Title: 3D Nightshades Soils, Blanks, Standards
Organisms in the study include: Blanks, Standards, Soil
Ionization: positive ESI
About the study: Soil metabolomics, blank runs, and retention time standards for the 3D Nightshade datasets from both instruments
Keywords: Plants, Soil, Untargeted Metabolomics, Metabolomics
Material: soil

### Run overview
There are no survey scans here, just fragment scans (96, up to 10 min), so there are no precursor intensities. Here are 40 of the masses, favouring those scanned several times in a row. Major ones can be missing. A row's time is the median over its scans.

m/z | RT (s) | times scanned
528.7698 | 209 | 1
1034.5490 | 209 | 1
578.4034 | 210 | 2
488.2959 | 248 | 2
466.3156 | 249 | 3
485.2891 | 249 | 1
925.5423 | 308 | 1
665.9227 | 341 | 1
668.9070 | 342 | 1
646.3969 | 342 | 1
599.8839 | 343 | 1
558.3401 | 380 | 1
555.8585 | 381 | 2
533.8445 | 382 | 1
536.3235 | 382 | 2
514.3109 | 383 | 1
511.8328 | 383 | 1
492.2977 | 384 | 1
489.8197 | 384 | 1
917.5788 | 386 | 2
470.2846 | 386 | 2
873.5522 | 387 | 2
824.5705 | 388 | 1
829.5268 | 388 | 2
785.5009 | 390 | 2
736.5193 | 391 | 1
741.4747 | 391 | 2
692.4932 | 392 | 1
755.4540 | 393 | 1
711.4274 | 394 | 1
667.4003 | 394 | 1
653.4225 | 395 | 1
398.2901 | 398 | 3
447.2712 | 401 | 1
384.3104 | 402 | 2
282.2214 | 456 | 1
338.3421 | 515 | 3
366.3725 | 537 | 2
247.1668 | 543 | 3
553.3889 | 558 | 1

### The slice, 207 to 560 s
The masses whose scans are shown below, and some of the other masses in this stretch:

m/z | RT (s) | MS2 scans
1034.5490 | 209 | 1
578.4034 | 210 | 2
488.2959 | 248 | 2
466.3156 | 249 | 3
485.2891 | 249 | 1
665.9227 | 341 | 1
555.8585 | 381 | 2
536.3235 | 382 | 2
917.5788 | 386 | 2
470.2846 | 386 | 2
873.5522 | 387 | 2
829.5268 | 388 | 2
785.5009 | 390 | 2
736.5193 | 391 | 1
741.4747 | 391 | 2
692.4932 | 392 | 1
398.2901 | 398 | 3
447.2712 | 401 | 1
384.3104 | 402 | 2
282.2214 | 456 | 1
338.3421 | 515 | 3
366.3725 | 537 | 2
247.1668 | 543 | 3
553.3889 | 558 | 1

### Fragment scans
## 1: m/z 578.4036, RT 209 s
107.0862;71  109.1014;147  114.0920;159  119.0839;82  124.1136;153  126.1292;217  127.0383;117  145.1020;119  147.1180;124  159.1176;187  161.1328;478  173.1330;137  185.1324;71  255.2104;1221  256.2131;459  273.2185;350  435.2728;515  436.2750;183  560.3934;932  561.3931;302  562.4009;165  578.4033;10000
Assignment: Likely CC1CCC2(NC1)OC1CC3C4CCC5CC(OC6OC(CO)C(O)C(O)C6O)CCC5(C)C4CCC3(C)C1C2C or a close isomer (C33H55NO7, [M+H]+). Confidence 0.71. Class: Steroids and steroid derivatives.
Peaks:
m/z 578.4033 C33H56NO7+ (precursor)
m/z 560.3934 C33H54NO6+ (H2O lost)
m/z 435.2728 C25H39O6+
m/z 273.2185 C19H29O+
m/z 255.2104 C19H27+
m/z 185.1324 C14H17+
m/z 173.1330 C13H17+
m/z 161.1328 C12H17+
m/z 159.1176 C12H15+
m/z 147.1180 C11H15+
m/z 145.1020 C11H13+
m/z 127.0383 C6H7O3+
m/z 126.1292 C8H16N+
m/z 124.1136 C8H14N+
m/z 119.0839 C9H11+
m/z 114.0920 C6H12NO+
m/z 109.1014 C8H13+
m/z 107.0862 C8H11+

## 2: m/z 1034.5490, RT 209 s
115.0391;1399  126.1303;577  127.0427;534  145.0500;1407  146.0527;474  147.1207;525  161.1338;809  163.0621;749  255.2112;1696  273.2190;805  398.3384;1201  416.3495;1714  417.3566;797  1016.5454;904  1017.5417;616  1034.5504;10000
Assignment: Likely Tomatine, CC1CCC2(NC1)OC1CC3C4CCC5CC(OC6OC(CO)C(OC7OC(CO)C(O)C(OC8OCC(O)C(O)C8O)C7OC7OC(CO)C(O)C(O)C7O)C(O)C6O)CCC5(C)C4CCC3(C)C1C2C or a close isomer (C50H83NO21, [M+H]+). Confidence 0.80. Class: Steroids and steroid derivatives.
Peaks:
m/z 1034.5504 C50H84NO21+ (precursor)
m/z 1016.5454 C50H82NO20+ (H2O lost)
m/z 417.3566 C24H49O5+
m/z 416.3495 C27H46NO2+
m/z 273.2190 C19H29O+
m/z 255.2112 C19H27+
m/z 161.1338 C12H17+
m/z 145.0500 C6H9O4+
m/z 115.0391 C5H7O3+

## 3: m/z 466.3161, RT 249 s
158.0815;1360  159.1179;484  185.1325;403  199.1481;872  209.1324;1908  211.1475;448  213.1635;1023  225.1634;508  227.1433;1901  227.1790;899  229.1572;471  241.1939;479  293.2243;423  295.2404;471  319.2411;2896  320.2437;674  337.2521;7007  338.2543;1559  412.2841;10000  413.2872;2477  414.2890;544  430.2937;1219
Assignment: Neutral formula C26H43NO6 ([M+H]+); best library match glycocholic acid, SMILES CC(CCC(=O)NCC(=O)O)C1CCC2C3C(O)CC4CC(O)CCC4(C)C3CC(O)C12C.
Peaks:
m/z 430.2937 C26H40NO4+ (2 H2O lost)
m/z 412.2841 C26H38NO3+ (3 H2O lost)
m/z 337.2521 C24H33O+
m/z 319.2411 C24H31+
m/z 241.1939 C18H25+
m/z 229.1572 C16H21O+
m/z 227.1790 C17H23+
m/z 227.1433 C16H19O+
m/z 225.1634 C17H21+
m/z 213.1635 C16H21+
m/z 211.1475 C16H19+
m/z 209.1324 C16H17+
m/z 199.1481 C15H19+
m/z 185.1325 C14H17+
m/z 159.1179 C12H15+
m/z 158.0815 C7H12NO3+ (*C(C)CCC(=O)NCC(=O)O)

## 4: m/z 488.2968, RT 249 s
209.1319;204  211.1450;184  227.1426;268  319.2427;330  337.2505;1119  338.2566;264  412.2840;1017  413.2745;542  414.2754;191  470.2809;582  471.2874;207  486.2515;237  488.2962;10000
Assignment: Appears at about the same time as scan 3, and together they fit one molecule, C26H43NO6, as [M+H]+ there and [M+Na]+ here. [M+Na]+ of C26H43NO6; best candidate, uncertain: glycocholic acid, CC(CCC(=O)NCC(=O)O)C1CCC2C3C(O)CC4CC(O)CCC4(C)C3CC(O)C12C. Confidence 0.62.
Chance of each structure for C26H43NO6 [M+Na]+:
0.62 glycocholic acid, CC(CCC(=O)NCC(=O)O)C1CCC2C3C(O)CC4CC(O)CCC4(C)C3CC(O)C12C
0.04 CC(CCC(=O)NCC(=O)O)C1CCC2C3(O)CCC4CC(O)CCC4(C)C3CC(O)C12C
0.34 other

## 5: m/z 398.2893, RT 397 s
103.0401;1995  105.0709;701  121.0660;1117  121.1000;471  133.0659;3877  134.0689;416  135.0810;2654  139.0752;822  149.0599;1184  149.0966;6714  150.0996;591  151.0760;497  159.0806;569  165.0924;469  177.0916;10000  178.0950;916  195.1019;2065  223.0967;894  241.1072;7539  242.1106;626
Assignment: Ion C22H40NO5+, likely [M+NH4]+ of C22H36O5; structure open. Confidence 0.90. Class: Benzene and substituted derivatives.
Peaks:
m/z 241.1072 C12H17O5+
m/z 195.1019 C11H15O3+
m/z 177.0916 C11H13O2+
m/z 165.0924 C10H13O2+
m/z 159.0806 C11H11O+
m/z 151.0760 C9H11O2+
m/z 149.0966 C10H13O+
m/z 149.0599 C9H9O2+
m/z 139.0752 C8H11O2+
m/z 135.0810 C9H11O+
m/z 133.0659 C9H9O+
m/z 121.1000 C9H13+
m/z 121.0660 C8H9O+
m/z 105.0709 C8H9+
m/z 103.0401 C4H7O3+

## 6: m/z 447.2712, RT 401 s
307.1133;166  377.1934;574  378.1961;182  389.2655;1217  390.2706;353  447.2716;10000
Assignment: Tentative composition C24H40NaO6+. Confidence 0.90.
Chance of each structure for C24H40O6 [M+Na]+:
0.07 alpha-Phocaecholic acid, CC(CC(O)C(=O)O)C1CCC2C3C(O)CC4CC(O)CCC4(C)C3CC(O)C12C
0.05 3alpha,5beta,7alpha,23-Tetrahydroxycholan-24-oic Acid, CC(CC(O)C(=O)O)C1CCC2C3C(O)CC4(O)CC(O)CCC4(C)C3CCC12C
0.88 other
Peaks:
m/z 447.2716 C24H40NaO6+ (precursor)
m/z 377.1934 C19H30NaO6+ (C5H10 lost)
m/z 307.1133 C14H20NaO6+

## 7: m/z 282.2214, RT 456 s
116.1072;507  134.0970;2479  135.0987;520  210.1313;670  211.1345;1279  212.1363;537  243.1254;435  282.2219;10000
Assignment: Likely DBDPA, CC(C)(C)c1ccc(Nc2ccc(C(C)(C)C)cc2)cc1 (C20H27N, [M+H]+). A better scan would help confirm this. Confidence 0.75.
Chance of each structure for C20H27N [M+H]+:
0.75 DBDPA, CC(C)(C)c1ccc(Nc2ccc(C(C)(C)C)cc2)cc1
0.25 other
Peaks:
m/z 282.2219 C20H28N+ (precursor)
m/z 134.0970 C9H12N+

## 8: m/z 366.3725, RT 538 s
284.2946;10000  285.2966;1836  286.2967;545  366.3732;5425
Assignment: Tentatively N-cyclohexyloctadecanamide, CCCCCCCCCCCCCCCCCC(=O)NC1CCCCC1 or a related isomer (C24H47NO, [M+H]+). Confidence 0.66.
Peaks:
m/z 366.3732 C24H48NO+ (precursor)
m/z 284.2946 C18H38NO+ (C6H10 lost)

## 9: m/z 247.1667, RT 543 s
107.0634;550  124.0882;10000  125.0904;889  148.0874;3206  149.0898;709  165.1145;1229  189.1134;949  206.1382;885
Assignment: Tentative composition C12H19N6+. Confidence 0.74.
Peaks:
m/z 206.1382 C10H16N5+ (C2H3N lost)
m/z 189.1134 C10H13N4+ (C2H6N2 lost)
m/z 165.1145 C8H13N4+ (C4H6N2 lost)
m/z 148.0874 C8H10N3+ (C4H9N3 lost)
m/z 124.0882 C6H10N3+

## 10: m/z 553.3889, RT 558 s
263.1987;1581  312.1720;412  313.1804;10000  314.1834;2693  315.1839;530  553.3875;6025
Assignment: Ion C30H58NaO5S+, likely [M+Na]+ of C30H58O5S; structure open. Confidence 0.71.
Chance of each structure for C30H58O5S [M+Na]+:
0.37 Didodecyl 3,3'-sulphinylbispropionate, CCCCCCCCCCCCOC(=O)CC[S+]([O-])CCC(=O)OCCCCCCCCCCCC
0.63 other

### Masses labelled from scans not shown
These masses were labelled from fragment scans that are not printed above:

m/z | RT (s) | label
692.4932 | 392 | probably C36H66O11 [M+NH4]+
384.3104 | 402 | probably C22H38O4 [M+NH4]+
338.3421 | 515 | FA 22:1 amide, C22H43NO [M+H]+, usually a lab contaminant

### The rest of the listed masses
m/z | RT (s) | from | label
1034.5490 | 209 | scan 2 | likely Tomatine or an isomer, C50H83NO21 [M+H]+
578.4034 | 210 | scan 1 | likely CC1CCC2(NC1)OC1CC3C4CCC5CC(OC6OC(CO)C(O)C(O)C6O)CCC5(C)C4CCC3(C)C1C2C or an isomer, C33H55NO7 [M+H]+
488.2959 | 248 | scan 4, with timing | probably [M+Na]+ of the molecule that gives 466.3156 (putatively glycocholic acid)
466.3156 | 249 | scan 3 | putatively glycocholic acid, C26H43NO6 [M+H]+
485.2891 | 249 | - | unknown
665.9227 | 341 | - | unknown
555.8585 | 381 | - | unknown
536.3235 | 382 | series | probably a PEG-type polymer or detergent, in a series 44.026 Da apart in neutral mass
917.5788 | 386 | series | probably a PEG-type polymer or detergent, in a series 44.026 Da apart in neutral mass
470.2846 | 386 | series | probably a PEG-type polymer or detergent, in a series 44.026 Da apart in neutral mass
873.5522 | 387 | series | probably a PEG-type polymer or detergent, in a series 44.026 Da apart in neutral mass
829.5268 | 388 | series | probably a PEG-type polymer or detergent, in a series 44.026 Da apart in neutral mass
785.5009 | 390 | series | probably a PEG-type polymer or detergent, in a series 44.026 Da apart in neutral mass
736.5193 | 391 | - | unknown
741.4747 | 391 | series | probably a PEG-type polymer or detergent, in a series 44.026 Da apart in neutral mass
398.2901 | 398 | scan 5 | probably C22H36O5 [M+NH4]+
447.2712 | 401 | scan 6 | tentatively C24H40NaO6+
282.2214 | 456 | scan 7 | likely DBDPA, C20H27N [M+H]+, usually a lab contaminant
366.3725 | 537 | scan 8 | tentatively N-cyclohexyloctadecanamide or an isomer, C24H47NO [M+H]+, usually a lab contaminant
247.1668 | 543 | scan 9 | tentatively C12H19N6+
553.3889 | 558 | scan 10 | probably C30H58O5S [M+Na]+

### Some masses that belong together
- At 249 s, 2 masses probably come from one molecule, putatively glycocholic acid (C26H43NO6): 466.3156 [M+H]+ and 488.2959 [M+Na]+.